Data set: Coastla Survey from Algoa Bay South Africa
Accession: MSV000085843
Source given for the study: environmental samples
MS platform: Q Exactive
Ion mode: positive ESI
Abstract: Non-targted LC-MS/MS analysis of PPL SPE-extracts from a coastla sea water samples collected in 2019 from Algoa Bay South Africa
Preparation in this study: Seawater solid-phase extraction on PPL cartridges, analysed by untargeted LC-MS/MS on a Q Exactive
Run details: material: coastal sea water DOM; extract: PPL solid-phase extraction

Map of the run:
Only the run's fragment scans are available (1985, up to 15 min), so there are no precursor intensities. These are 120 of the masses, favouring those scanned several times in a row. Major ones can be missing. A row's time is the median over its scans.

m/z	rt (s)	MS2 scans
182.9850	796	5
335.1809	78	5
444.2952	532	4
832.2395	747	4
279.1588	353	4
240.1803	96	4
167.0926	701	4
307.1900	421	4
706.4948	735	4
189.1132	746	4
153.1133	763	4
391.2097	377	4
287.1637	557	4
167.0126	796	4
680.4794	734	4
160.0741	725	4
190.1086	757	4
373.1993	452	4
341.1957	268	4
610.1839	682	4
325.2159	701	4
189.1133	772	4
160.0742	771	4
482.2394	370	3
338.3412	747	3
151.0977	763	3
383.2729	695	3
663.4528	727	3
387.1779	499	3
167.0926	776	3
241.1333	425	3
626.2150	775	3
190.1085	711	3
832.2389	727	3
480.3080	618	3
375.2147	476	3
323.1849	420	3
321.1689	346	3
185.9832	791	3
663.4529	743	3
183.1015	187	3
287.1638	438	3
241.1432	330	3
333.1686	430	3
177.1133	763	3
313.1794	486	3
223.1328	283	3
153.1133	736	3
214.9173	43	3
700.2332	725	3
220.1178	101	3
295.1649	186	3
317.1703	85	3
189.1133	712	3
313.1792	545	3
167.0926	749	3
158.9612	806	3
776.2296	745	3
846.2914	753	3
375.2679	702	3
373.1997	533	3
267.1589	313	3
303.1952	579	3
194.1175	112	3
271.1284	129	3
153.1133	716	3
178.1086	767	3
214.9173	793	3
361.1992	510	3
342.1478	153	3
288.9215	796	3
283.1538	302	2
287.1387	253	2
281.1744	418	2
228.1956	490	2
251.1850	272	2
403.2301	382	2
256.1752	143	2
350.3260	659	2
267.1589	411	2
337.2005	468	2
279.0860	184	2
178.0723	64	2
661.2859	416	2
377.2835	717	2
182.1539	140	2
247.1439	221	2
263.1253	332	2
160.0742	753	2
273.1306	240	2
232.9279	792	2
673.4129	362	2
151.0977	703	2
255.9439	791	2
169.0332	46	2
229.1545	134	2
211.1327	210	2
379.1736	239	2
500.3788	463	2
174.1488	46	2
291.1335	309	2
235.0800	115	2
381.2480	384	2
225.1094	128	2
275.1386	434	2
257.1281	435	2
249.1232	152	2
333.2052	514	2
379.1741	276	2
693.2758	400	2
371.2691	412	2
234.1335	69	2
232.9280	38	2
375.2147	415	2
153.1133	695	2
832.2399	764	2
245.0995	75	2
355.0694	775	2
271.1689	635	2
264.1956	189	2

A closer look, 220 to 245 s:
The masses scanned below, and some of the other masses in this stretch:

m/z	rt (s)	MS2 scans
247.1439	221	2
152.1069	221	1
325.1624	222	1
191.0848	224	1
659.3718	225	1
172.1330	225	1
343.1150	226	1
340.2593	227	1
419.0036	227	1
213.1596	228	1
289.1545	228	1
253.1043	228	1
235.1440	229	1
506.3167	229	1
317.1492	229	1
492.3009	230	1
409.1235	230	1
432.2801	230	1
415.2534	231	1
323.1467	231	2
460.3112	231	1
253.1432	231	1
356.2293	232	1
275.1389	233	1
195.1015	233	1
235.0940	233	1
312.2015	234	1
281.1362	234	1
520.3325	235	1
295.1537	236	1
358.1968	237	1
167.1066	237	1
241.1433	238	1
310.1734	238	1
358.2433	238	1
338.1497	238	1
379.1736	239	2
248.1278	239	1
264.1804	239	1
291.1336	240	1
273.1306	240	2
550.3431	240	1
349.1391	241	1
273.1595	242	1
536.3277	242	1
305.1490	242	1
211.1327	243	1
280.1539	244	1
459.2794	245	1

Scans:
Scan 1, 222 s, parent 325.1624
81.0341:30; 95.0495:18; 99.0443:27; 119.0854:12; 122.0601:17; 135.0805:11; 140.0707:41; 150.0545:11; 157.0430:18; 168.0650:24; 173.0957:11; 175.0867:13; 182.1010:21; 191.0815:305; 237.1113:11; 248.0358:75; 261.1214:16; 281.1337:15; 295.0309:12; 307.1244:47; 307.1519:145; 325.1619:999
Losses from the precursor: H2O to 307.1519. Best ion formula, uncertain: C15H26NaO6+. This ion alone may not settle the call.

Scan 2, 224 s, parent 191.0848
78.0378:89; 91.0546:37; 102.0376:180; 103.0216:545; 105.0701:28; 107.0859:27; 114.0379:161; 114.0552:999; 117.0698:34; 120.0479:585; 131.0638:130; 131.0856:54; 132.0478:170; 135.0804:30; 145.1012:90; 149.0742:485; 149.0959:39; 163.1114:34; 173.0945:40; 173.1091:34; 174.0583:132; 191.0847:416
Composition C7H15N2O2S+; not identified further. Estimated probability 1.00.

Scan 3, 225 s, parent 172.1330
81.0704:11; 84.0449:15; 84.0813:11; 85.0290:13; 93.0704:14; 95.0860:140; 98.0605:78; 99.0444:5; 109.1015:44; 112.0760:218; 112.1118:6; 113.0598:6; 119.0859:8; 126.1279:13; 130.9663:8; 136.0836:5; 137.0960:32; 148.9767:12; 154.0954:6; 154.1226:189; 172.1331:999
Composition C9H18NO2+; not identified further. Estimated probability 1.00.

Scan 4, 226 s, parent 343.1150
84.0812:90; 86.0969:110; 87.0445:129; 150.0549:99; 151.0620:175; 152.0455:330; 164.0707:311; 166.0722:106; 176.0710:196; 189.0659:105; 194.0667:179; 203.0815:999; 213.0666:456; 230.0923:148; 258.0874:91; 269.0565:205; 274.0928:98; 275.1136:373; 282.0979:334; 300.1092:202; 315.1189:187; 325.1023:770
Losses from the precursor: HNCO to 300.1092. By mass alone: 152.0455 C6H6N3O2+, 151.0620 C6H7N4O+, 87.0445 C4H7O2+, 86.0969 C5H12N+, 84.0812 C5H10N+. Formula: undetermined. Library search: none.

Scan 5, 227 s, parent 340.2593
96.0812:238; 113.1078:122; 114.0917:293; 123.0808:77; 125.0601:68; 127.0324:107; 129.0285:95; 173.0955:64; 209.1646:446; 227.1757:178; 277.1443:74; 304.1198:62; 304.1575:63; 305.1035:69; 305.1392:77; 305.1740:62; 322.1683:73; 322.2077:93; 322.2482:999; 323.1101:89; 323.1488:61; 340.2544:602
Candidate ion formulas, none certain: C18H34N3O3+, score 0.92. Top candidate: [M+H]+ of C18H33N3O3. Assuming C18H34N3O3+: assigned product ions: 322.2482 C18H32N3O2+, 209.1646 C12H21N2O+, 114.0917 C6H12NO+. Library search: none.

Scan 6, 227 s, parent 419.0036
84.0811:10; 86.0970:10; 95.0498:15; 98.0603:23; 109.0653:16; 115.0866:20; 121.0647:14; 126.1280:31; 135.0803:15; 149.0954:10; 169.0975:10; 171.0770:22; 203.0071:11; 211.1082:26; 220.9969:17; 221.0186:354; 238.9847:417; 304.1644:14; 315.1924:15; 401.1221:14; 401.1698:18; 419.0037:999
Likely Sucralose, OCC1OC(OC2(CCl)OC(CCl)C(O)C2O)C(O)C(O)C1Cl or a close isomer (C12H19Cl3O8, [M+Na]+). Estimated probability 0.79. Likely class: Organooxygen compounds.

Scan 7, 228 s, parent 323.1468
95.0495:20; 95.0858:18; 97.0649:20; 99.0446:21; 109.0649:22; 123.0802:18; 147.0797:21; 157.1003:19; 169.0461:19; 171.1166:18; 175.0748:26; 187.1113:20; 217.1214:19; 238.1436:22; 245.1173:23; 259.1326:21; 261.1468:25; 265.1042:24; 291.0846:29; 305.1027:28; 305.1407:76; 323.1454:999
Losses from the precursor: CH2O2 + H2O to 259.1326. By mass alone: 171.1166 C13H15+, 109.0649 C7H9O+, 99.0446 C5H7O2+, 97.0649 C6H9O+, 95.0495 C6H7O+. Formula: undetermined. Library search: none.

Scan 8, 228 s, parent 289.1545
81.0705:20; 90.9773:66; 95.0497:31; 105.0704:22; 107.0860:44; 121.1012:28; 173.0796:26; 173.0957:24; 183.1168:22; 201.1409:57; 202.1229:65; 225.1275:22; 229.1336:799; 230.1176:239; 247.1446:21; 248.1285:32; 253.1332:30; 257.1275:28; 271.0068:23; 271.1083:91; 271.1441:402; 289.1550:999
Fragments: 271.1441 C16H19N2O2+, 230.1176 C14H16NO2+, 229.1336 C14H17N2O+. Composition C16H21N2O3+; not identified further. Estimated probability 1.00.

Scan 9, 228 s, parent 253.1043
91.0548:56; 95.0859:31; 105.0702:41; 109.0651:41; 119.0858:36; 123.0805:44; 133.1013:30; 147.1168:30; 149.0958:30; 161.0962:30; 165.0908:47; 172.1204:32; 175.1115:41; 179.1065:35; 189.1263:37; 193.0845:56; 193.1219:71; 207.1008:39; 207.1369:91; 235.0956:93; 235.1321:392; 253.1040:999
Losses from the precursor: C2H4O2 to 193.0845. Peaks explained: 193.0845 C9H14NaO3+, 165.0908 C10H13O2+, 123.0805 C8H11O+, 91.0548 C7H7+. Ion C11H18NaO5+, likely [M+Na]+ of C11H18O5; structure open.

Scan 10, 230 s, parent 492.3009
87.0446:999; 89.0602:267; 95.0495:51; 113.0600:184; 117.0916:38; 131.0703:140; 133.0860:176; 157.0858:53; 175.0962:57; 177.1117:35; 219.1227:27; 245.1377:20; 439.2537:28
Peaks explained: 133.0860 C6H13O3+, 113.0600 C6H9O2+, 89.0602 C4H9O2+, 87.0446 C4H7O2+. Tentatively OCCOCCOCCOCCOCCOOCCOCCOCCOCCOCCO or a related isomer (C20H42O12, [M+NH4]+). Estimated probability 0.52.
Candidates for C20H42O12 [M+NH4]+, with the chance of each:
- OCCOCCOCCOCCOCCOOCCOCCOCCOCCOCCO 0.20
- something else 0.80

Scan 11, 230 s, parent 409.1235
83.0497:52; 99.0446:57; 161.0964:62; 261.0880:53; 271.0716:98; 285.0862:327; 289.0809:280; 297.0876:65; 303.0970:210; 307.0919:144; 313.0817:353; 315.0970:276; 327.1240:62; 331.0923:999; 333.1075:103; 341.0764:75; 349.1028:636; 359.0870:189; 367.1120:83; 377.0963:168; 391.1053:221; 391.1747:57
Losses from the precursor: C2H4O2 to 349.1028. By mass alone: 99.0446 C5H7O2+, 83.0497 C5H7O+. Formula: undetermined. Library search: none.

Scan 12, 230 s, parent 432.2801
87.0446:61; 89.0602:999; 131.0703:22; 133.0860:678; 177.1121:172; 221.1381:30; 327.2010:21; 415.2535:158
Losses from the precursor: NH3 to 415.2535. Fragment formulas: 177.1121 C8H17O4+, 133.0860 C6H13O3+, 89.0602 C4H9O2+. [M+NH4]+ of C18H38O10, probably Nonaethylene glycol, OCCOCCOCCOCCOCCOCCOCCOCCOCCO. Estimated probability 0.88.
Candidates for C18H38O10 [M+NH4]+, with the chance of each:
- Nonaethylene glycol, OCCOCCOCCOCCOCCOCCOCCOCCOCCO 0.88
- something else 0.12

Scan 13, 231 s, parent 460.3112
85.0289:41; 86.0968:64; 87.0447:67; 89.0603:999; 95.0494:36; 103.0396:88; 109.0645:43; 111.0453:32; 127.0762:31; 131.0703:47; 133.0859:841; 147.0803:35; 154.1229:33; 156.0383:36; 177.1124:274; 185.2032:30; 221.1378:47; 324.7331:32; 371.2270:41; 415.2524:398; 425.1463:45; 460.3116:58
Fragment formulas: 221.1378 C10H21O5+, 177.1124 C8H17O4+, 133.0859 C6H13O3+, 103.0396 C4H7O3+, 89.0603 C4H9O2+, 87.0447 C4H7O2+. [M+NH4]+ of C20H42O10; best candidate, uncertain: PEG-10EO, CCOCCOCCOCCOCCOCCOCCOCCOCCOCCO. Estimated probability 0.53.
Candidates for C20H42O10 [M+NH4]+, with the chance of each:
- PEG-10EO, CCOCCOCCOCCOCCOCCOCCOCCOCCOCCO 0.53
- something else 0.47

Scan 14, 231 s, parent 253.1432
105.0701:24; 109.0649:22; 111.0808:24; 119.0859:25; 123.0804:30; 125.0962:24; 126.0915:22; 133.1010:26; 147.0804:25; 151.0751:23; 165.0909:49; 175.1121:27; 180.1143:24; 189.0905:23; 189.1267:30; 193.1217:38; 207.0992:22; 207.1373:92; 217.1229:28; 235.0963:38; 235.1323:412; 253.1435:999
Losses from the precursor: H2O to 235.1323, CH2O2 to 207.1373. Assigned ions: 235.1323 C14H19O3+, 207.1373 C13H19O2+, 165.0909 C10H13O2+. Ion C14H21O4+, likely [M+H]+ of C14H20O4; structure open. Estimated probability 0.72.

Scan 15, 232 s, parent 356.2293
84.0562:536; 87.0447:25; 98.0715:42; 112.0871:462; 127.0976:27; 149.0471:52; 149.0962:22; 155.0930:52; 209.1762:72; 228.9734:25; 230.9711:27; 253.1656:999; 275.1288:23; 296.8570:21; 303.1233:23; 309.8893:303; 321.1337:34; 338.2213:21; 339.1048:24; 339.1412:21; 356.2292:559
Best ion formula, uncertain: C15H34NO8+. A better scan would help confirm this. Estimated probability 0.65.
Candidates for C15H30O8 [M+NH4]+, with the chance of each:
- COCCOCCOCCOCCOCCOCCC(=O)OC 0.16
- something else 0.84

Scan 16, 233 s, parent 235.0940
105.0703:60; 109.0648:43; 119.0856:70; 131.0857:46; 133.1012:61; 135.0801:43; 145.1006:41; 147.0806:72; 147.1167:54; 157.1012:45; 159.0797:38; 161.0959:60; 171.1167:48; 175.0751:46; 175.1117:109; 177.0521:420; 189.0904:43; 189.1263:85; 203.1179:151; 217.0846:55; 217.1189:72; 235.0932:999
Ion C11H16NaO4+, likely [M+Na]+ of C11H16O4; structure open. Estimated probability 0.94.

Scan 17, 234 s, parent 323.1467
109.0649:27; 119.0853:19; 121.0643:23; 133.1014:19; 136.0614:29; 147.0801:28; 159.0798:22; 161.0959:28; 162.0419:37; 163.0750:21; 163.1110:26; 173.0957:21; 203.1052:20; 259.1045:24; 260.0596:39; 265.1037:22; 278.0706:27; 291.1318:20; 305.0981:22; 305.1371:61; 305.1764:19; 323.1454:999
Losses from the precursor: H2O to 305.1371. Best ion formula, uncertain: C15H24NaO6+. Estimated probability 0.66.

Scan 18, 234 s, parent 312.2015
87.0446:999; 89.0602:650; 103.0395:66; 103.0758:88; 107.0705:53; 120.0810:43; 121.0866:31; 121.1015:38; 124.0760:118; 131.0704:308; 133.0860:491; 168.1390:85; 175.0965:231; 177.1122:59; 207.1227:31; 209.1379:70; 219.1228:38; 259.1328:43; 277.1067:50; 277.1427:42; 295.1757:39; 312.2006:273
Ion C13H30NO7+, likely [M+NH4]+ of C13H26O7; structure open. Estimated probability 0.77.
Candidates for C13H26O7 [M+NH4]+, with the chance of each:
- COCCOCCOCCOCCOCCC(=O)OC 0.29
- OCCOCCOCCOCCOCCOCC1CO1 0.04
- COCCOCCOCCOCCOCCOCC=O 0.04
- something else 0.63

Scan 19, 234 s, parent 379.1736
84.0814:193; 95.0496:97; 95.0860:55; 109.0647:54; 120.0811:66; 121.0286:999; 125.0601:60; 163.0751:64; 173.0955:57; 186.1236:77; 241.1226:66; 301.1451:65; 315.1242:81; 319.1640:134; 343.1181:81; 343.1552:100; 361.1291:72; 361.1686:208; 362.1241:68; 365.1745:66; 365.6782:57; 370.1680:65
By mass alone: 125.0601 C7H9O2+, 120.0811 C8H10N+, 95.0860 C7H11+, 95.0496 C6H7O+, 84.0814 C5H10N+. Commonly read as 84.0814 (lysine or pipecolate immonium), though other structures fit. Formula: undetermined. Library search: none.

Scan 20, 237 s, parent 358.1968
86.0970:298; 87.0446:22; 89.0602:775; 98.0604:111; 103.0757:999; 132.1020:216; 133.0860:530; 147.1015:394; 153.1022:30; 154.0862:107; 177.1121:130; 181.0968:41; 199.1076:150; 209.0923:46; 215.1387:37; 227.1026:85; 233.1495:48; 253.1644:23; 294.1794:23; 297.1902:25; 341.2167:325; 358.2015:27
Fragments: 103.0757 C5H11O2+, 89.0602 C4H9O2+. Best ion formula, uncertain: C16H28N3O6+. Estimated probability 0.87.

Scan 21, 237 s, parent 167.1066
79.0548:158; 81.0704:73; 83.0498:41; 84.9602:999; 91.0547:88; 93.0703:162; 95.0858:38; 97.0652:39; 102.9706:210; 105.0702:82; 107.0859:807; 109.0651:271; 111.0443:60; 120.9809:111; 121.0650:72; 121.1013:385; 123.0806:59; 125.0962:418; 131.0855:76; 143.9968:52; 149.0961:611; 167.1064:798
Losses from the precursor: H2O to 149.0961, C2H2O to 125.0962, CH2O2 to 121.1013, C2H4O2 to 107.0859. Composition C10H15O2+; not identified further. Estimated probability 1.00.

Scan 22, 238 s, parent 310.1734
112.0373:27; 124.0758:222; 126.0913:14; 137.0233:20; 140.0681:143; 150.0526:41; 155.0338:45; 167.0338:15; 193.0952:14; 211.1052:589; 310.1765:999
By mass alone: 124.0758 C7H10NO+. Candidate ion formulas, none certain: C13H25N3NaO4+, score 0.17. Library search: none.

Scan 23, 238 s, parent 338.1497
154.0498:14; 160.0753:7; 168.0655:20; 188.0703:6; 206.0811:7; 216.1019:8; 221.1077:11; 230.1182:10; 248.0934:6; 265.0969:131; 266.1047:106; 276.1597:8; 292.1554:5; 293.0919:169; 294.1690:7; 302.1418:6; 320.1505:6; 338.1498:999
Fragment formulas: 293.0919 C17H13N2O3+, 265.0969 C16H13N2O2+. Zolpidem carboxylic acid, Cc1ccc2nc(-c3ccc(C(=O)O)cc3)c(CC(=O)N(C)C)n2c1 or a close isomer (C19H19N3O3, [M+H]+). Estimated probability 0.97.
Candidates for C19H19N3O3 [M+H]+, with the chance of each:
- Zolpidem carboxylic acid, Cc1ccc2nc(-c3ccc(C(=O)O)cc3)c(CC(=O)N(C)C)n2c1 0.30
- Cc1ccc(-c2nc3ccc(C(=O)O)cn3c2CC(=O)N(C)C)cc1 0.25
- something else 0.45

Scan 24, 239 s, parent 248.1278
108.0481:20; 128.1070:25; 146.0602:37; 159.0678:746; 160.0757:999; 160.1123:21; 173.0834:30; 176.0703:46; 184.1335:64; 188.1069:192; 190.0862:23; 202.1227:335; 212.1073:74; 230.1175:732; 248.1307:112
Assigned ions: 230.1175 C14H16NO2+, 202.1227 C13H16NO+, 188.1069 C12H14NO+, 160.0757 C10H10NO+. Ion C14H18NO3+, likely [M+H]+ of C14H17NO3; structure open. Estimated probability 0.75.

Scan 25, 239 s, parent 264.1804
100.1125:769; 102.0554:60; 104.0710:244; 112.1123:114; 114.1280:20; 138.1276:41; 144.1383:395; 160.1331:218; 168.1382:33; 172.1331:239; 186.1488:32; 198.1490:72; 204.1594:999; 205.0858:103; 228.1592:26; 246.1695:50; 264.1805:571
Fragment formulas: 204.1594 C10H22NO3+, 100.1125 C6H14N+. Composition C12H26NO5+; not identified further. Estimated probability 0.96.

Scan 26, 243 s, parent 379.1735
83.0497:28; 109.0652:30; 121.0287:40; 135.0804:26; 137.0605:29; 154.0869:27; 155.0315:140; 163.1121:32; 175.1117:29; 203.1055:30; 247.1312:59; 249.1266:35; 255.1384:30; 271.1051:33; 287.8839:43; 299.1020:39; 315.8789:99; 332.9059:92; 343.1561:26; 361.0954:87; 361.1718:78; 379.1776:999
Losses from the precursor: C5H8O4 to 247.1312. By mass alone: 163.1121 C11H15O+, 154.0869 C8H12NO2+, 137.0605 C8H9O2+, 109.0652 C7H9O+, 83.0497 C5H7O+. Formula: undetermined. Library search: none.

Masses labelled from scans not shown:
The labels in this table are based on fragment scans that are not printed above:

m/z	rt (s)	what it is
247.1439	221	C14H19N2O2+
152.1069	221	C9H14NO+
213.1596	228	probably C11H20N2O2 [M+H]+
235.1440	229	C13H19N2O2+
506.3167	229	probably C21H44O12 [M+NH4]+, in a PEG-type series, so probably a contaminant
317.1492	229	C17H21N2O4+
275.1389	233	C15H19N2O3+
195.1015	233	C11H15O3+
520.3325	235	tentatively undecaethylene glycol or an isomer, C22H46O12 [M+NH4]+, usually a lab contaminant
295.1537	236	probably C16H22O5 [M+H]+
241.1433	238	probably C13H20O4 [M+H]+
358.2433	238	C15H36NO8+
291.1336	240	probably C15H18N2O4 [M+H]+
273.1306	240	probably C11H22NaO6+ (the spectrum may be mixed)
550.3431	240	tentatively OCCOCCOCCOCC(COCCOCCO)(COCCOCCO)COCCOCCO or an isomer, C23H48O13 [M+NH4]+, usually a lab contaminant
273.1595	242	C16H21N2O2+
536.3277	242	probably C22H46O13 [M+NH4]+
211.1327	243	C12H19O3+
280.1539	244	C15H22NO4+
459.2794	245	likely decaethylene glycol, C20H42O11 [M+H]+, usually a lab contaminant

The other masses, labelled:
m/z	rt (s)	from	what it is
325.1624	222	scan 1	tentatively C15H26NaO6+
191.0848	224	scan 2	C7H15N2O2S+
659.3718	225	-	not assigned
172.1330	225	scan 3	C9H18NO2+
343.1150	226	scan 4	not assigned
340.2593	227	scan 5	not assigned
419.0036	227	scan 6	likely Sucralose or an isomer, C12H19Cl3O8 [M+Na]+
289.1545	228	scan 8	C16H21N2O3+
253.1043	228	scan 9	probably C11H18O5 [M+Na]+
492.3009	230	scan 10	tentatively OCCOCCOCCOCCOCCOOCCOCCOCCOCCOCCO or an isomer, C20H42O12 [M+NH4]+, usually a lab contaminant
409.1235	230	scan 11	not assigned
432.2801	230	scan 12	likely Nonaethylene glycol, C18H38O10 [M+NH4]+, usually a lab contaminant
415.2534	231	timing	probably [M+H]+ of the molecule that gives 432.2801 (likely Nonaethylene glycol), usually a lab contaminant
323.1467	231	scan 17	tentatively C15H24NaO6+
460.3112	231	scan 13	tentatively PEG-10EO, C20H42O10 [M+NH4]+, usually a lab contaminant
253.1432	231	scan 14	probably C14H20O4 [M+H]+
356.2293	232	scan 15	tentatively C15H34NO8+
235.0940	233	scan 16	probably C11H16O4 [M+Na]+
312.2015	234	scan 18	probably C13H26O7 [M+NH4]+
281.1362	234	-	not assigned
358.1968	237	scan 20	tentatively C16H28N3O6+
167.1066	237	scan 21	C10H15O2+
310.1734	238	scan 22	not assigned
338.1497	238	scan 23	Zolpidem carboxylic acid or an isomer, C19H19N3O3 [M+H]+
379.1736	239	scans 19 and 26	not assigned
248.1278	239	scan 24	probably C14H17NO3 [M+H]+
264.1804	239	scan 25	C12H26NO5+
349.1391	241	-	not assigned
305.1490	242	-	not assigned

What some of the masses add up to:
- At 230 s, 2 masses probably come from one molecule, likely Nonaethylene glycol (C18H38O10), usually a lab contaminant: 432.2801 [M+NH4]+ and 415.2534 [M+H]+.